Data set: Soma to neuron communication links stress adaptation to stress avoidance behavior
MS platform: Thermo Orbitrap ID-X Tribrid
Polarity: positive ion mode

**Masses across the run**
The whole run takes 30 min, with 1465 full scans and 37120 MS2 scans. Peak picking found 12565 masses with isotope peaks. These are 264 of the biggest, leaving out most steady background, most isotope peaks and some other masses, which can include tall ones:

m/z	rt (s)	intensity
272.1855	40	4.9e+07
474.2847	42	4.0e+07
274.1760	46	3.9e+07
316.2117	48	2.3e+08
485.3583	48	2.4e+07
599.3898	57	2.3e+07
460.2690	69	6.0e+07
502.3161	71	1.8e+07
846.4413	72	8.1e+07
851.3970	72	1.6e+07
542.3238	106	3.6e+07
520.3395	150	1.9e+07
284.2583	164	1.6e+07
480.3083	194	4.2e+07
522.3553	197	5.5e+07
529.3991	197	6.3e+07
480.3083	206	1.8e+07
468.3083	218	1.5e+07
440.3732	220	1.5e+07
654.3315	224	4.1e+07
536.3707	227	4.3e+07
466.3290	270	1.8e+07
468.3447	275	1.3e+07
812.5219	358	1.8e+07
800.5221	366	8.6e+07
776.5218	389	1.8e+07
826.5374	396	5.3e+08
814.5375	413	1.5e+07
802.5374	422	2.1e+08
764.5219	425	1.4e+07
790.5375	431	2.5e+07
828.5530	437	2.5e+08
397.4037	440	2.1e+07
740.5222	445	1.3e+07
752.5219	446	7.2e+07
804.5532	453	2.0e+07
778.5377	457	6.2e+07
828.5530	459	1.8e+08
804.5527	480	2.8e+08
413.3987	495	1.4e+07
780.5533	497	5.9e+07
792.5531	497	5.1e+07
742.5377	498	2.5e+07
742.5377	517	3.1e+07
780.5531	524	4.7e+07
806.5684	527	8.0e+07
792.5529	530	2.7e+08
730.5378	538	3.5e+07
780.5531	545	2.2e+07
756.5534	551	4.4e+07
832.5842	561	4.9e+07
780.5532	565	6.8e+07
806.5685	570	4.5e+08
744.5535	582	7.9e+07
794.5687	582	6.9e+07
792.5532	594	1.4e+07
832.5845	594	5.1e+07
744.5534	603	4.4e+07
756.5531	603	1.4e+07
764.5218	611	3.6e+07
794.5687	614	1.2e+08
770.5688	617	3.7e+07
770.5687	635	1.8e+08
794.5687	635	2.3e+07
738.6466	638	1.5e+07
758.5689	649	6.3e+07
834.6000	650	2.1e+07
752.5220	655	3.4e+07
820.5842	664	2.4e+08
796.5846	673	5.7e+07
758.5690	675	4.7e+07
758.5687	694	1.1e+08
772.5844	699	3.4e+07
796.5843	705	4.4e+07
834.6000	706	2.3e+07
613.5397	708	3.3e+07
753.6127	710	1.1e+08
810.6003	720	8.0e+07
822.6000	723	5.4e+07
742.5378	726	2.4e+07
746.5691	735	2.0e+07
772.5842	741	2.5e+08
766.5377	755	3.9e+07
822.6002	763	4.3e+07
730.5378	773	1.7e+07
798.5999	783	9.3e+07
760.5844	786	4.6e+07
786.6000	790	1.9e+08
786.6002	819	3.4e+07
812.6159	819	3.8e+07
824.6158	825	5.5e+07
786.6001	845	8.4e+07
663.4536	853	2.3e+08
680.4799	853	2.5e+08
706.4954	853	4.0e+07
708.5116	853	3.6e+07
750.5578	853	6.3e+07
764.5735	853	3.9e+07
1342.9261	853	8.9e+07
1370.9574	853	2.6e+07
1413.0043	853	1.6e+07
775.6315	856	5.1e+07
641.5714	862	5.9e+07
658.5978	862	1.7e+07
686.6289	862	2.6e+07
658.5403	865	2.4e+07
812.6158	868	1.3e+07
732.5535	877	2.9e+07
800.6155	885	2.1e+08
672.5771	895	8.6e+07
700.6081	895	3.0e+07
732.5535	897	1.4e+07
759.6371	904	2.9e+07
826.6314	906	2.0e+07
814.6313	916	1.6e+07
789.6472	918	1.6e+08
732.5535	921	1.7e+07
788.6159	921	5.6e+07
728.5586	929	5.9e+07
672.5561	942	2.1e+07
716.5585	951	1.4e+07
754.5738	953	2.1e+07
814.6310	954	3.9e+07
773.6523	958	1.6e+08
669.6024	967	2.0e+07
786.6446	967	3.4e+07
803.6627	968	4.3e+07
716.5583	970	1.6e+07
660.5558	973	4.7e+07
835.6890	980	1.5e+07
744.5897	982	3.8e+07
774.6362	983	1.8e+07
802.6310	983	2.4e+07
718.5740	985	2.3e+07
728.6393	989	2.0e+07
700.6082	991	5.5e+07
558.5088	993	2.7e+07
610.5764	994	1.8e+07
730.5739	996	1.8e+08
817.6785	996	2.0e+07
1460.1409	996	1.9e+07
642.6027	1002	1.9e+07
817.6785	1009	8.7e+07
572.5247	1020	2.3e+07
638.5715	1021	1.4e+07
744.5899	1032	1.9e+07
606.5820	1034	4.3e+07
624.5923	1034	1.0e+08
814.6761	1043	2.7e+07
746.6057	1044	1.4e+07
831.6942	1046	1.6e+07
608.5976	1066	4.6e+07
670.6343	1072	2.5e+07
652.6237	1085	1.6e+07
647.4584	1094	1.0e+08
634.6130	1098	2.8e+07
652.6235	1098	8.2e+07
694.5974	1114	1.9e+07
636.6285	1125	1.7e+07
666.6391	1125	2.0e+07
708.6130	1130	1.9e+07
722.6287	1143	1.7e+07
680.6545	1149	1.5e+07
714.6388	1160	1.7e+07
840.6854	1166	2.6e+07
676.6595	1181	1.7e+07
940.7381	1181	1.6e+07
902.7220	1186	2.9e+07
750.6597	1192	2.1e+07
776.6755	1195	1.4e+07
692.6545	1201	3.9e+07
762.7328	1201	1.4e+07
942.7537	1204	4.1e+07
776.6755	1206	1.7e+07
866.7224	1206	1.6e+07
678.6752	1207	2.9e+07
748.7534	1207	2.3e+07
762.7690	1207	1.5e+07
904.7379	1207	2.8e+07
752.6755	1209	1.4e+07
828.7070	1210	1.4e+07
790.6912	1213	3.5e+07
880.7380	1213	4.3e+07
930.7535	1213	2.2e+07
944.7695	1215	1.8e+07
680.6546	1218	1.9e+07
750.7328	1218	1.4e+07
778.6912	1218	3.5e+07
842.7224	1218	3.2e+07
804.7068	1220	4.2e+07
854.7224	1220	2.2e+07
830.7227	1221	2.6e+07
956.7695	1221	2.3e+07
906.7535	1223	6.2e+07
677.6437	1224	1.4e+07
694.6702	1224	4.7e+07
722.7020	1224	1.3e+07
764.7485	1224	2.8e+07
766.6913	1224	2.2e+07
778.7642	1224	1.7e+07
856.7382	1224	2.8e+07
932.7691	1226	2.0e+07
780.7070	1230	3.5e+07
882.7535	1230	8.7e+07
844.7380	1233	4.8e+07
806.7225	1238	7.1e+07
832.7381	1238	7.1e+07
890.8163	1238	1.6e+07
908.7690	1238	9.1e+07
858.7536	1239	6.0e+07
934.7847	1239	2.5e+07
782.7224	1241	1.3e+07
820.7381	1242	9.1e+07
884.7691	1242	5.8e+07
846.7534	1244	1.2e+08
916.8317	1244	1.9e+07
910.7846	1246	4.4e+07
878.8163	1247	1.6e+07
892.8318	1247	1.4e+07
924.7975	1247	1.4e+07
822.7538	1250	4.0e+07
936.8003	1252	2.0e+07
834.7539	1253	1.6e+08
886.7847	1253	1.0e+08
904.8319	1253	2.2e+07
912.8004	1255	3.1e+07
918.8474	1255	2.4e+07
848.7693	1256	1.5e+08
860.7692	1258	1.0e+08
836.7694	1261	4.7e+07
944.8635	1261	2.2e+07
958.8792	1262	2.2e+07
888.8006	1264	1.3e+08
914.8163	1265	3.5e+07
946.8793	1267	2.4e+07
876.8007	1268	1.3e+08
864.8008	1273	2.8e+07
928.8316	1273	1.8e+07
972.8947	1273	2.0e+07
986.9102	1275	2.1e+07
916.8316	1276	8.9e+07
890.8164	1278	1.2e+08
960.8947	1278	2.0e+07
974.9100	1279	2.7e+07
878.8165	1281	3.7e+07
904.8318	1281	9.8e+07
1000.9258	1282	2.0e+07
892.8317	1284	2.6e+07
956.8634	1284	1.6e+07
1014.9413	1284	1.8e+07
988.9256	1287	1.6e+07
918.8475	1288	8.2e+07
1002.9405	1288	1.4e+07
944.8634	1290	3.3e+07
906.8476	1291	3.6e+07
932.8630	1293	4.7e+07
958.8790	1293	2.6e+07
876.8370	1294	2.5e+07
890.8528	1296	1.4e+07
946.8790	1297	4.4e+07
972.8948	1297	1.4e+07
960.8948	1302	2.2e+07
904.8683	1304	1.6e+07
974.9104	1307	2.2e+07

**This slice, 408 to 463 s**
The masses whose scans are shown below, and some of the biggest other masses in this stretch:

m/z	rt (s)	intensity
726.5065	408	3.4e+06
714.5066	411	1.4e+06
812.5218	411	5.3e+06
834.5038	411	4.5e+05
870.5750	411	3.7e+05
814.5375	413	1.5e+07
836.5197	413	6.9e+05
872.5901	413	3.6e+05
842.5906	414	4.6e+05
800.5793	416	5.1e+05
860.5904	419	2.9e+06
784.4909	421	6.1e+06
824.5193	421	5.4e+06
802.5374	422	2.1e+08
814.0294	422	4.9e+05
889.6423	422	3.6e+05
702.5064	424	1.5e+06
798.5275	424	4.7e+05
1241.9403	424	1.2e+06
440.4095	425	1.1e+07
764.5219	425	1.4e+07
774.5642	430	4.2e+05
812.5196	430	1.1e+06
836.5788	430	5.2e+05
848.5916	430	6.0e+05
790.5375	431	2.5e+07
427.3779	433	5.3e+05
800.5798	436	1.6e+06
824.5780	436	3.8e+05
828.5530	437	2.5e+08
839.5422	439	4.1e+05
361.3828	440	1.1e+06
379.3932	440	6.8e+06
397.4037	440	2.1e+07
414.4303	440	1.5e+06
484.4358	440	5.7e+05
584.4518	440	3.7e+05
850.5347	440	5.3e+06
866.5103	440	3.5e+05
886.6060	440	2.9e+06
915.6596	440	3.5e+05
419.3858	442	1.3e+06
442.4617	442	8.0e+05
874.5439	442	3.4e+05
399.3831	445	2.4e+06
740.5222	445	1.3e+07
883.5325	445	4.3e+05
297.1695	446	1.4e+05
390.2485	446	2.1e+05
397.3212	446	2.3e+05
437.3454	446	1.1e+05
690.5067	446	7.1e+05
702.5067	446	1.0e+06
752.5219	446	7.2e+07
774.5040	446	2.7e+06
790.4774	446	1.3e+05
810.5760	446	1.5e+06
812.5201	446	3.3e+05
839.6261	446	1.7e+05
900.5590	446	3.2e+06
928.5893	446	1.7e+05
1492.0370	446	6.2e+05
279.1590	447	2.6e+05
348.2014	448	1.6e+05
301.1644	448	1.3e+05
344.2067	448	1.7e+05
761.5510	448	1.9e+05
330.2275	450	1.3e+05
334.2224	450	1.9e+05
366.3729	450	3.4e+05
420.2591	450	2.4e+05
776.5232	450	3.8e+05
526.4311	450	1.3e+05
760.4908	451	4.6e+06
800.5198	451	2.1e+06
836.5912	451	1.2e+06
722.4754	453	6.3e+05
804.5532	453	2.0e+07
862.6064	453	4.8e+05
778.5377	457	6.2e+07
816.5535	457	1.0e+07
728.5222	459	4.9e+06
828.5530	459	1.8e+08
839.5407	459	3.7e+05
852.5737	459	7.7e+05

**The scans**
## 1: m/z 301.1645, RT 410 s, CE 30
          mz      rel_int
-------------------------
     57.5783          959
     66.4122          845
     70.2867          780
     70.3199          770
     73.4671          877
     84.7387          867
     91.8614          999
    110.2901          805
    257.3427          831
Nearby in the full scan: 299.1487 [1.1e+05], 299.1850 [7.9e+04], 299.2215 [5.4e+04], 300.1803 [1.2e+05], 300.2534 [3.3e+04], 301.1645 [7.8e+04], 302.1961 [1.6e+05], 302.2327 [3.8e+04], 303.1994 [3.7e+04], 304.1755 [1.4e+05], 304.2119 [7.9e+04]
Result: Best ion formula, uncertain: C15H25O6+. Another ion of the same compound would help confirm this. Some main peaks are unassigned, so the spectrum may be mixed.

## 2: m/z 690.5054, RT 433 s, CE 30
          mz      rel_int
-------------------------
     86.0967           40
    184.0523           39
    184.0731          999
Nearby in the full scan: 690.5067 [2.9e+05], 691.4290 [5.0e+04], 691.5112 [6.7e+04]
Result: PC 29:1, C37H72NO8P, [M+H]+; phosphatidylcholine by its class-specific fragments.
Peak formulas, by exact mass:
- m/z 86.0967 C5H12N+
- m/z 184.0731 C5H15NO4P+

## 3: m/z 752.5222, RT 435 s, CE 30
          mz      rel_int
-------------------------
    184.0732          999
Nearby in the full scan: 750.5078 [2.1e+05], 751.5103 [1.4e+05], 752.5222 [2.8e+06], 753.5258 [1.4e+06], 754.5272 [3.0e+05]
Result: Likely formula C42H74NO8P ([M+H]+, ion C42H75NO8P+). Estimated probability 0.99.
Peak formulas, by exact mass:
- m/z 184.0732 C5H15NO4P+

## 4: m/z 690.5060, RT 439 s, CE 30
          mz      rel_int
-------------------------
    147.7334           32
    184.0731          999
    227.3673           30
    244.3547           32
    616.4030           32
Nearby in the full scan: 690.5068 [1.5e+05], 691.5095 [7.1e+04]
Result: Likely formula C37H72NO8P ([M+H]+, ion C37H73NO8P+). Estimated probability 0.91.
Peak formulas, by exact mass:
- m/z 184.0731 C5H15NO4P+

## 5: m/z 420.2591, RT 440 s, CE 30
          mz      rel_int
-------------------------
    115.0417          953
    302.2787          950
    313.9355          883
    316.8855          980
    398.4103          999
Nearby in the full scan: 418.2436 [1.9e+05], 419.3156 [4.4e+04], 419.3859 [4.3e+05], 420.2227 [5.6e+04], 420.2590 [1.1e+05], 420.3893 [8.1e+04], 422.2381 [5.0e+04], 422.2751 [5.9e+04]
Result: Best ion formula, uncertain: C20H38NO8+. A better scan would help confirm this. The spectrum may be mixed.

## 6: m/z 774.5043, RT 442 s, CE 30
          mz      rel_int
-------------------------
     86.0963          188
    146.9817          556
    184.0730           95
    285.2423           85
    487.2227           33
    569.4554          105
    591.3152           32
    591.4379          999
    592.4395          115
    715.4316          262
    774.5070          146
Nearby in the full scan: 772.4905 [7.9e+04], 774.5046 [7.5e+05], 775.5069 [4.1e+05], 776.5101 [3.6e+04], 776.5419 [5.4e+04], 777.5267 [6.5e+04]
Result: Appears at about the same time as scan 3, and together they fit one molecule, C42H74NO8P, as [M+H]+ there and [M+Na]+ here. The ion is then C42H74NNaO8P+.
Peak formulas, by exact mass:
- m/z 86.0963 C5H12N+
- m/z 146.9817 C2H5NaO4P+
- m/z 285.2423 C17H33O3+
- m/z 569.4554 C37H61O4+
- m/z 774.5070 precursor

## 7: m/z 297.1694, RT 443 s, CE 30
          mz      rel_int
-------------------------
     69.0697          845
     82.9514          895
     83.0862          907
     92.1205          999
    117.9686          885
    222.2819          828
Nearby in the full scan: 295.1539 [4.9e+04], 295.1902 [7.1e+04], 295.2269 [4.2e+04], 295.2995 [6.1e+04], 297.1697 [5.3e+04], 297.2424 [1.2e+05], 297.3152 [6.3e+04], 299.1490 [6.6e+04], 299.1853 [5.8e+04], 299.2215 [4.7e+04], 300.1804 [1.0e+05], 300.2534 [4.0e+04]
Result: Best ion formula, uncertain: C16H25O5+. Another ion of the same compound would help confirm this. Some main peaks are unassigned, so the spectrum may be mixed. The spectrum may be mixed.

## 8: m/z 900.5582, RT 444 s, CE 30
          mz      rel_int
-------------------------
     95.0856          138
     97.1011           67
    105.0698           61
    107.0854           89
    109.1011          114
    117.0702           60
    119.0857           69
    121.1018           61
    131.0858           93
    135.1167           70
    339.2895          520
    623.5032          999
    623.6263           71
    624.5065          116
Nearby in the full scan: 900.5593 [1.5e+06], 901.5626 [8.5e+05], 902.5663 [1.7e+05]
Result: phosphatidylinositol; PI 38:6; C47H79O13P; [M+NH4]+.
Peak formulas, by exact mass:
- m/z 95.0856 C7H11+
- m/z 97.1011 C7H13+
- m/z 105.0698 C8H9+
- m/z 107.0854 C8H11+
- m/z 109.1011 C8H13+
- m/z 117.0702 C9H9+
- m/z 119.0857 C9H11+
- m/z 121.1018 C9H13+
- m/z 131.0858 C10H11+
- m/z 135.1167 C10H15+
- m/z 339.2895 C21H39O3+
- m/z 623.5032 C41H67O4+

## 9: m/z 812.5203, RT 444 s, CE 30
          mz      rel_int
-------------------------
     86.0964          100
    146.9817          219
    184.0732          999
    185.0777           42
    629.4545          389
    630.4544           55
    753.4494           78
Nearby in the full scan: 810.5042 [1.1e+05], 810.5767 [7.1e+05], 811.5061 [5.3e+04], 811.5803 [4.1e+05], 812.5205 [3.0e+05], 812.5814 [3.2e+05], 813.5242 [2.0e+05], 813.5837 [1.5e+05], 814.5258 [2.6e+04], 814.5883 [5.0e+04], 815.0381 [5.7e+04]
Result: The ion is C45H76NNaO8P+. Estimated probability 0.98.
Peak formulas, by exact mass:
- m/z 86.0964 C5H12N+
- m/z 146.9817 C2H5NaO4P+

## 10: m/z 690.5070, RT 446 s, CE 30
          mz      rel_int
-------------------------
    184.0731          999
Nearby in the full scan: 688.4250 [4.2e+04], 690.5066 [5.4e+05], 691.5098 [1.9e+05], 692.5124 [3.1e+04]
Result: The ion is C37H73NO8P+. Estimated probability 0.99.
Peak formulas, by exact mass:
- m/z 184.0731 C5H15NO4P+

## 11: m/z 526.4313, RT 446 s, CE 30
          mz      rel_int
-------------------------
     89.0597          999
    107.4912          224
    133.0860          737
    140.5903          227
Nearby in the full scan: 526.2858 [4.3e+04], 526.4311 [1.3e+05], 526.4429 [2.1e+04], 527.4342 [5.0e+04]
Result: Likely formula C27H56O8 ([M+NH4]+, ion C27H60NO8+). A better scan would help confirm this. Estimated probability 0.83.
Structure candidates for C27H56O8 [M+NH4]+, most likely first:
- 0.21 CCCCCCCCCCCCCOCCOCCOCCOCCOCCOCCOCCO
- 0.05 CCCCCCCCCCCC(C)OCCOCCOCCOCCOCCOCCOCCO (in silico)
- 0.74 something else

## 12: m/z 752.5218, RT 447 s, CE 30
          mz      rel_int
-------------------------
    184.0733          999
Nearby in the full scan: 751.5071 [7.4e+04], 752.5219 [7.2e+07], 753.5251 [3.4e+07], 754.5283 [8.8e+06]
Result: [M+H]+ of PC 34:5, C42H74NO8P. Estimated probability 0.99.
Peak formulas, by exact mass:
- m/z 184.0733 C5H15NO4P+

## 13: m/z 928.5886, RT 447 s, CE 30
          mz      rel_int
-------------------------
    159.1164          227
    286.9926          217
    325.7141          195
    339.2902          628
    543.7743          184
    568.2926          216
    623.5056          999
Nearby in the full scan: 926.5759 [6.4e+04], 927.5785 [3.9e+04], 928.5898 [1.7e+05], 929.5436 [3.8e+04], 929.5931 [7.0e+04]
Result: Best ion formula, uncertain: C49H87NO13P+. A better scan would help confirm this.

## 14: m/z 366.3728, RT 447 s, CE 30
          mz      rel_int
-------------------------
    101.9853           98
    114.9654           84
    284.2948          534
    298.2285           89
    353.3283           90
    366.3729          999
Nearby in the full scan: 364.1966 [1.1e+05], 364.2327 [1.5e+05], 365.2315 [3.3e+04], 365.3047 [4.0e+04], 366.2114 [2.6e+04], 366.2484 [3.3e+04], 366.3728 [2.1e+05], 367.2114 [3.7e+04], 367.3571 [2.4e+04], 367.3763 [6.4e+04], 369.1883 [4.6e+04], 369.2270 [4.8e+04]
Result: The ion is C24H48NO+. Estimated probability 0.93.
Peak formulas, by exact mass:
- m/z 284.2948 C18H38NO+
- m/z 366.3729 precursor

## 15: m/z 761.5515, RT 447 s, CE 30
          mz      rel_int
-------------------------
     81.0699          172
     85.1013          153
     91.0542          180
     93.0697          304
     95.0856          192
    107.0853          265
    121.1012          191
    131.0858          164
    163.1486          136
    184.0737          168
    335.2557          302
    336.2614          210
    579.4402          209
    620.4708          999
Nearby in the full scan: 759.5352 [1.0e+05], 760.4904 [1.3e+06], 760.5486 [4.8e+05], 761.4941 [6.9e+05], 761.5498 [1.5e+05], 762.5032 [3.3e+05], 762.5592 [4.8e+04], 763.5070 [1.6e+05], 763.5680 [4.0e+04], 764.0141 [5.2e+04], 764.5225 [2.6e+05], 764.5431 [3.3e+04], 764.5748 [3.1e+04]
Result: Low-mass fragments fit 121.1012 C9H13+, 107.0853 C8H11+, 95.0856 C7H11+, 93.0697 C7H9+, 91.0542 C7H7+, 85.1013 C6H13+, 81.0699 C6H9+. Possible markers: 91.0542 (benzyl or tropylium). No formula scored well. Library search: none. The spectrum may be mixed.

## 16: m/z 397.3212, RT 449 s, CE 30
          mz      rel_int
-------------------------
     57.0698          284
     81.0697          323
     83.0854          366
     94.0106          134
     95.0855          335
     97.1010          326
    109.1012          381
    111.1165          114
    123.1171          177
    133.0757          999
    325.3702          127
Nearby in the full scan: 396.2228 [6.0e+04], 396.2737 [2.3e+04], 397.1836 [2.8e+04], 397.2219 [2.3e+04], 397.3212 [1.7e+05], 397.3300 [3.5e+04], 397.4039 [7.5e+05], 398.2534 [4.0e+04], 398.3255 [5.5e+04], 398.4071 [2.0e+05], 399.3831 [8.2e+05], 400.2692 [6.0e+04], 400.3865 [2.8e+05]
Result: Likely formula C26H40N2O ([M+H]+, ion C26H41N2O+). Estimated probability 0.78. The spectrum may be mixed.
Peak formulas, by exact mass:
- m/z 57.0698 C4H9+
- m/z 81.0697 C6H9+
- m/z 83.0854 C6H11+
- m/z 95.0855 C7H11+
- m/z 97.1010 C7H13+
- m/z 109.1012 C8H13+
- m/z 111.1165 C8H15+
- m/z 123.1171 C9H15+
- m/z 133.0757 C8H9N2+

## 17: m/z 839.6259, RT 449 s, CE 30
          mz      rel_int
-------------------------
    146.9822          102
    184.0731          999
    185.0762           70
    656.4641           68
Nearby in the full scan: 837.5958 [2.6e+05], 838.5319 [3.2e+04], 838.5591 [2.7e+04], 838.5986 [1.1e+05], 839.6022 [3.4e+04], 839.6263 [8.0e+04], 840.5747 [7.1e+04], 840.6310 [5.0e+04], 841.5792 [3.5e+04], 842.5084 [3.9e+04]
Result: Likely formula C47H84NO8P ([M+NH4]+, ion C47H88N2O8P+). Estimated probability 0.90. Likely class: Glycerophospholipids.
Peak formulas, by exact mass:
- m/z 184.0731 C5H15NO4P+
- m/z 656.4641 C36H67NO7P+

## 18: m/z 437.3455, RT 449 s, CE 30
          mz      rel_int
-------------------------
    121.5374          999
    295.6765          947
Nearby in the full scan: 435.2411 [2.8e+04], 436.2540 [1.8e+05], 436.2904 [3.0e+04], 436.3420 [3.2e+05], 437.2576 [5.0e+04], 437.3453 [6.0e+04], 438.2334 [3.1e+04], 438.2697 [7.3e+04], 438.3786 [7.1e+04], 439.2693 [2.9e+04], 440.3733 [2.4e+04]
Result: Best ion formula, uncertain: C26H46NO4+. The selected precursor is its M+1 isotope peak.

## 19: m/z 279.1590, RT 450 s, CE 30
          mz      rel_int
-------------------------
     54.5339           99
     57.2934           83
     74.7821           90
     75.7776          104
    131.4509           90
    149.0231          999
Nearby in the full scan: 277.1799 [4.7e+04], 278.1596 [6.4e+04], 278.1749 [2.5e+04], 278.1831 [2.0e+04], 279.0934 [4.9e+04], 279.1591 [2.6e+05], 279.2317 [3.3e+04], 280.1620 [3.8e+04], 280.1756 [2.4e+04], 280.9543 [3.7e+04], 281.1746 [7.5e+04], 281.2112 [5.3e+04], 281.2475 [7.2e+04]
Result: Likely formula C16H22O4 ([M+H]+, ion C16H23O4+). A better scan would help confirm this. Estimated probability 0.78.
Peak formulas, by exact mass:
- m/z 149.0231 C8H5O3+

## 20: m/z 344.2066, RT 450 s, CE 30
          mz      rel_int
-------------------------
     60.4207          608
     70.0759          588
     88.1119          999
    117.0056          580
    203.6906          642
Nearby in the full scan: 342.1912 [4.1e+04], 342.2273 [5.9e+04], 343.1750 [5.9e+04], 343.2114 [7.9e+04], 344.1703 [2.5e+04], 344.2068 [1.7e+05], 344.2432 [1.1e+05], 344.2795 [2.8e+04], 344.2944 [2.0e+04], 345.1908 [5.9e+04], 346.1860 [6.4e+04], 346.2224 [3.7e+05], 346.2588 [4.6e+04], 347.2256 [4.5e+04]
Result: Best ion formula, uncertain: C17H30NO6+. Another ion of the same compound would help confirm this. Some main peaks are unassigned, so the spectrum may be mixed. The spectrum may be mixed.

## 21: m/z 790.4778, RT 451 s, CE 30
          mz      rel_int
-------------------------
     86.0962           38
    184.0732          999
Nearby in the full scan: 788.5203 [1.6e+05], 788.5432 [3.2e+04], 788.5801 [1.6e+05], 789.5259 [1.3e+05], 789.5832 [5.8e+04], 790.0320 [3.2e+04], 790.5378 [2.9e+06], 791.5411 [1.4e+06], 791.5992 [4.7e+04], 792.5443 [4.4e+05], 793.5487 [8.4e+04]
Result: Elutes with scan 12, and the two masses fit one molecule, C42H74NO8P, as [M+H]+ there and [M+K]+ here. Probably PC 34:5, C42H74NO8P, as [M+K]+. Another ion of the same compound would help confirm this. Estimated probability 0.73. The spectrum may be mixed.

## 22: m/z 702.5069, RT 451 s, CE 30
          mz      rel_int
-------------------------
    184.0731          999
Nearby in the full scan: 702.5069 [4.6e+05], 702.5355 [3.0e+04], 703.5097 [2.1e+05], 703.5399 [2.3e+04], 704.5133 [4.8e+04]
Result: [M+H]+ of PC 30:2, C38H72NO8P (rule-based lipid annotation).
Peak formulas, by exact mass:
- m/z 184.0731 C5H15NO4P+

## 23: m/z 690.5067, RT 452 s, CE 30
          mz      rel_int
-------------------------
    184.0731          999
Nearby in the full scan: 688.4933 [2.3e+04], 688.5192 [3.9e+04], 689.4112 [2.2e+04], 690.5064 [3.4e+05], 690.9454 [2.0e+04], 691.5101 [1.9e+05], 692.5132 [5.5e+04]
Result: Fragments are those of a phosphatidylcholine. Mass fits PC 29:1, C37H72NO8P, as [M+H]+.
Peak formulas, by exact mass:
- m/z 184.0731 C5H15NO4P+

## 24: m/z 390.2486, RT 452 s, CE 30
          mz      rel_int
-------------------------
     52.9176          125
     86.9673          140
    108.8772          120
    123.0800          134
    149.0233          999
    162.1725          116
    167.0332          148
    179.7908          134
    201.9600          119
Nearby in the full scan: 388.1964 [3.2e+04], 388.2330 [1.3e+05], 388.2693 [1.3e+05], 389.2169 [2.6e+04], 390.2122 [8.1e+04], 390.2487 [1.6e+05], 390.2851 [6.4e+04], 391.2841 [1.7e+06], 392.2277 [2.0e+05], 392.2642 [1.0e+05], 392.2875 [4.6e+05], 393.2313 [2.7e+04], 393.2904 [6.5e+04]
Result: Low-mass fragments fit 167.0332 C8H7O4+, 123.0800 C8H11O+. No formula scored well. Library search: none.

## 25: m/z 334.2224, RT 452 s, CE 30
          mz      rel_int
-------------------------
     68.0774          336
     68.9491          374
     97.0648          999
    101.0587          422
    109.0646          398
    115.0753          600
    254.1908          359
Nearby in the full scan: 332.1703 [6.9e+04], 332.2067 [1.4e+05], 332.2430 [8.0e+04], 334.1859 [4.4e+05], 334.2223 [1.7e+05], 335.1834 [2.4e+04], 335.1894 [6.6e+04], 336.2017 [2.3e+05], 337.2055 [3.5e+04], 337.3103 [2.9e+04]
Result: Best ion formula, uncertain: C16H32NO6+. Estimated probability 0.52. The spectrum may be mixed.
Peak formulas, by exact mass:
- m/z 97.0648 C6H9O+
- m/z 101.0587 C5H9O2+
- m/z 109.0646 C7H9O+
- m/z 115.0753 C6H11O2+

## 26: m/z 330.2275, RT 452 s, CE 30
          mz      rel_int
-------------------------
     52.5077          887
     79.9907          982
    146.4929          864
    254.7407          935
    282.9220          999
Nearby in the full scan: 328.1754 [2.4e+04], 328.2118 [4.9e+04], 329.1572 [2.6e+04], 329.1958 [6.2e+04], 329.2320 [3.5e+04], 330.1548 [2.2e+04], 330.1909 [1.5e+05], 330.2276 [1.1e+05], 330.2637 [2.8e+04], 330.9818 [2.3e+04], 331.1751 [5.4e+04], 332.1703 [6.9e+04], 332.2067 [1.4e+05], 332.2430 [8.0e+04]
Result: Best ion formula, uncertain: C17H32NO5+. Some main peaks are unassigned, so the spectrum may be mixed. The spectrum may be mixed.

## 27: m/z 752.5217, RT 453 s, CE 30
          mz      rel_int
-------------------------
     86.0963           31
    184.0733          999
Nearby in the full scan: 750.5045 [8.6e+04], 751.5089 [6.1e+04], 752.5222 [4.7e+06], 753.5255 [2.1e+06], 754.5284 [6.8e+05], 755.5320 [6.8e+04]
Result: [M+H]+ of PC 34:5, C42H74NO8P. Estimated probability 0.99.
Peak formulas, by exact mass:
- m/z 184.0733 C5H15NO4P+

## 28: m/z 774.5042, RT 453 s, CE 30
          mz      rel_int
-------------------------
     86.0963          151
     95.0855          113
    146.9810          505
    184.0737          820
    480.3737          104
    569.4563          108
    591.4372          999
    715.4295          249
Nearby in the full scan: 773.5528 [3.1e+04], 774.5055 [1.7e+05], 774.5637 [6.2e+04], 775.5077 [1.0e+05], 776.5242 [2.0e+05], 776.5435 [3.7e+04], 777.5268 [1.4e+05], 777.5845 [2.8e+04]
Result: Appears at about the same time as scan 12, and the two masses fit one molecule, C42H74NO8P, as [M+H]+ there and [M+Na]+ here. The ion is then C42H74NNaO8P+.
Peak formulas, by exact mass:
- m/z 86.0963 C5H12N+
- m/z 95.0855 C7H11+
- m/z 146.9810 C2H5NaO4P+
- m/z 569.4563 C37H61O4+
- m/z 715.4295 C39H65NaO8P+

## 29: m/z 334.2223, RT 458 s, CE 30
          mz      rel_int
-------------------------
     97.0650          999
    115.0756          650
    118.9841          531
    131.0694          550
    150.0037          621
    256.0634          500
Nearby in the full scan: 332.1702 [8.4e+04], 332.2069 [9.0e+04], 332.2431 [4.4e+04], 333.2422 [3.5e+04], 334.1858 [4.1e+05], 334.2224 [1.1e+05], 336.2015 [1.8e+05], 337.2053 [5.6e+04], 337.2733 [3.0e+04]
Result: The ion is C16H32NO6+. A better scan would help confirm this. Estimated probability 0.93. The spectrum may be mixed.
Peak formulas, by exact mass:
- m/z 97.0650 C6H9O+
- m/z 115.0756 C6H11O2+
- m/z 131.0694 C6H11O3+
- m/z 150.0037 C3H4NO6+

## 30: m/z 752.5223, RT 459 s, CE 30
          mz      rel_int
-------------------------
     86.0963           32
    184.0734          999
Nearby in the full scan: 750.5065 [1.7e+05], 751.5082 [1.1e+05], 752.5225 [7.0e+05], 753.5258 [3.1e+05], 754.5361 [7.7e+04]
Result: Likely formula C42H74NO8P ([M+H]+, ion C42H75NO8P+). Estimated probability 0.99.
Peak formulas, by exact mass:
- m/z 184.0734 C5H15NO4P+

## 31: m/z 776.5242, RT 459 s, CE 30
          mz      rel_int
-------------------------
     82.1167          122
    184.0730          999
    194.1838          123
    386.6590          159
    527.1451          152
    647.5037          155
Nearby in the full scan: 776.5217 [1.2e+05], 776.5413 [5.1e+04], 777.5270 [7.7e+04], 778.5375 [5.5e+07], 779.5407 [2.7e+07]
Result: Level 3: PC 36:7 | C44H74NO8P | [M+H]+.
Peak formulas, by exact mass:
- m/z 184.0730 C5H15NO4P+
- m/z 647.5037 C43H67O4+

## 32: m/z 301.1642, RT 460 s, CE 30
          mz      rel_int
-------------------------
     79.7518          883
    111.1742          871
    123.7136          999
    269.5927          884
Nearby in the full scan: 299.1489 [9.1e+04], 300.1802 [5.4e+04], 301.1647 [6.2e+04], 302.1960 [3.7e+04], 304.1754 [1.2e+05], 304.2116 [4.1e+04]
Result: Best ion formula, uncertain: C15H25O6+. Another ion of the same compound would help confirm this. Some main peaks are unassigned, so the spectrum may be mixed.

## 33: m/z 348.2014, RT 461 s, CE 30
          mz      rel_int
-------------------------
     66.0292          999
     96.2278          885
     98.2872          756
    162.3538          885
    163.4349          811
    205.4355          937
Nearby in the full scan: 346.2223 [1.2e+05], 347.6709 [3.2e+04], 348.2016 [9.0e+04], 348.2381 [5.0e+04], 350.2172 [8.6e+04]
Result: Best ion formula, uncertain: C16H30NO7+. Another ion of the same compound would help confirm this. Some main peaks are unassigned, so the spectrum may be mixed.

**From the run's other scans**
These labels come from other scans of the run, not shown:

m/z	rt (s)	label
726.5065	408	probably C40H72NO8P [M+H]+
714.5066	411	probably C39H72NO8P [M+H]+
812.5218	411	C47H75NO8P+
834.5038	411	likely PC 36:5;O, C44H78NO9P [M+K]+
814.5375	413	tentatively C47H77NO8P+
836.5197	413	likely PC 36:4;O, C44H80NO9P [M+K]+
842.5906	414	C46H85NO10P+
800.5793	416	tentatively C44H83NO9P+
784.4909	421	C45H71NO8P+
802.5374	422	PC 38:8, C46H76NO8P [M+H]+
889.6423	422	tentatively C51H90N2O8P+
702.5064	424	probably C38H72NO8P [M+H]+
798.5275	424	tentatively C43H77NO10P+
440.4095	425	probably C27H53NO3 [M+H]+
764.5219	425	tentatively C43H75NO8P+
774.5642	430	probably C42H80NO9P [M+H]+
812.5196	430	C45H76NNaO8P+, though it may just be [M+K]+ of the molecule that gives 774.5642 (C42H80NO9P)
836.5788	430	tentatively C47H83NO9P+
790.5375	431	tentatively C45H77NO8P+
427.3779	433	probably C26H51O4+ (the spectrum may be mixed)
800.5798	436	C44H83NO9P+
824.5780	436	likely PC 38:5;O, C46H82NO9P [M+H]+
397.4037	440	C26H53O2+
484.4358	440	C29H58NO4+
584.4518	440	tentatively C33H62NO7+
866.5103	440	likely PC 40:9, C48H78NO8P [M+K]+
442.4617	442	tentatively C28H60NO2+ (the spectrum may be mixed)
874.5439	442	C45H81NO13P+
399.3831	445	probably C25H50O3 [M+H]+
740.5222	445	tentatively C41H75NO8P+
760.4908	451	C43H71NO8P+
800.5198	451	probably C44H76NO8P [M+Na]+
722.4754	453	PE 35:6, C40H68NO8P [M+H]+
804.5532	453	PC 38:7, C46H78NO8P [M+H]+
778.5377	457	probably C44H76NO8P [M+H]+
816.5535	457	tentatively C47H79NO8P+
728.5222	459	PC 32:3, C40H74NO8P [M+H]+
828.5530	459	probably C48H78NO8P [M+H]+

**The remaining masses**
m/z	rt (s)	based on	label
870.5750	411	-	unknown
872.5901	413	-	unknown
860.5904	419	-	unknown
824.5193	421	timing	probably [M+Na]+ of the molecule that gives 802.5374 (PC 38:8)
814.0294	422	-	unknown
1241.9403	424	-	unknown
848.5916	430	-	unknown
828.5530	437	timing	probably [M+H]+ of the molecule that gives 866.5103 (likely PC 40:9)
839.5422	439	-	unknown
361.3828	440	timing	probably [M+H-2H2O]+ of the molecule that gives 397.4037 (C26H52O2)
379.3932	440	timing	probably [M+H-H2O]+ of the molecule that gives 397.4037 (C26H52O2)
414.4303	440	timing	probably [M+NH4]+ of the molecule that gives 397.4037 (C26H52O2)
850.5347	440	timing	probably [M+Na]+ of the molecule that gives 866.5103 (likely PC 40:9)
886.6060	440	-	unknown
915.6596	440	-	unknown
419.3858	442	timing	probably [M+Na]+ of the molecule that gives 397.4037 (C26H52O2)
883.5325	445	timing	probably [M+H]+ of the molecule that gives 900.5590 (PI 38:6)
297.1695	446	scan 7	tentatively C16H25O5+ (the spectrum may be mixed)
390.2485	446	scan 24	unknown
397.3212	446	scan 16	probably C26H40N2O [M+H]+ (the spectrum may be mixed)
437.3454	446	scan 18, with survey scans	probably an isotope peak of 436.3419
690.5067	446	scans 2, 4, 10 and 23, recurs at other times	PC 29:1, C37H72NO8P [M+H]+ (perhaps background, or a peak's tail)
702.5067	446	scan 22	PC 30:2, C38H72NO8P [M+H]+
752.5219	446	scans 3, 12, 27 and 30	PC 34:5, C42H74NO8P [M+H]+
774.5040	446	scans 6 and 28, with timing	probably [M+Na]+ of the molecule that gives 752.5219 (PC 34:5)
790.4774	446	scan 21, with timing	probably [M+K]+ of the molecule that gives 752.5219 (PC 34:5)
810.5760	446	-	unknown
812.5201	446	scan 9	C45H76NNaO8P+
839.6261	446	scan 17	probably C47H84NO8P [M+NH4]+
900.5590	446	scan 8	PI 38:6, C47H79O13P [M+NH4]+
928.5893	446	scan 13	tentatively C49H87NO13P+
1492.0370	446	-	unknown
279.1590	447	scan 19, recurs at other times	probably C16H22O4 [M+H]+ (perhaps background, or a peak's tail)
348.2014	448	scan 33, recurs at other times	tentatively C16H30NO7+ (the spectrum may be mixed) (perhaps background, or a peak's tail)
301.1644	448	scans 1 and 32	tentatively C15H25O6+ (the spectrum may be mixed)
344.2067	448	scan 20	tentatively C17H30NO6+ (the spectrum may be mixed)
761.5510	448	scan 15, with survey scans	probably an isotope peak of 760.5481
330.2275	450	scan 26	tentatively C17H32NO5+ (the spectrum may be mixed)
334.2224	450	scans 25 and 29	tentatively C16H32NO6+ (the spectrum may be mixed)
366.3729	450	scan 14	C24H48NO+
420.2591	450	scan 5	tentatively C20H38NO8+ (the spectrum may be mixed)
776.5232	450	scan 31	PC 36:7, C44H74NO8P [M+H]+
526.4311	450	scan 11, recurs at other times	probably C27H56O8 [M+NH4]+ (perhaps background, or a peak's tail)
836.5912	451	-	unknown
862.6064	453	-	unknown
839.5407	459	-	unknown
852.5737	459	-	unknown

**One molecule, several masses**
- At 422 s, 2 masses probably come from one molecule, PC 38:8 (C46H76NO8P): 802.5374 [M+H]+ and 824.5193 [M+Na]+.
- At 440 s, 3 masses probably come from one molecule, likely PC 40:9 (C48H78NO8P): 866.5103 [M+K]+, 828.5530 [M+H]+ and 850.5347 [M+Na]+.
- At 440 s, 5 masses probably come from one molecule, C26H52O2: 397.4037 [M+H]+, 419.3858 [M+Na]+, 414.4303 [M+NH4]+, 379.3932 [M+H-H2O]+ and 361.3828 [M+H-2H2O]+.
- At 446 s, 3 masses probably come from one molecule, PC 34:5 (C42H74NO8P): 752.5219 [M+H]+, 774.5040 [M+Na]+ and 790.4774 [M+K]+.
- At 446 s, 2 masses probably come from one molecule, PI 38:6 (C47H79O13P): 900.5590 [M+NH4]+ and 883.5325 [M+H]+.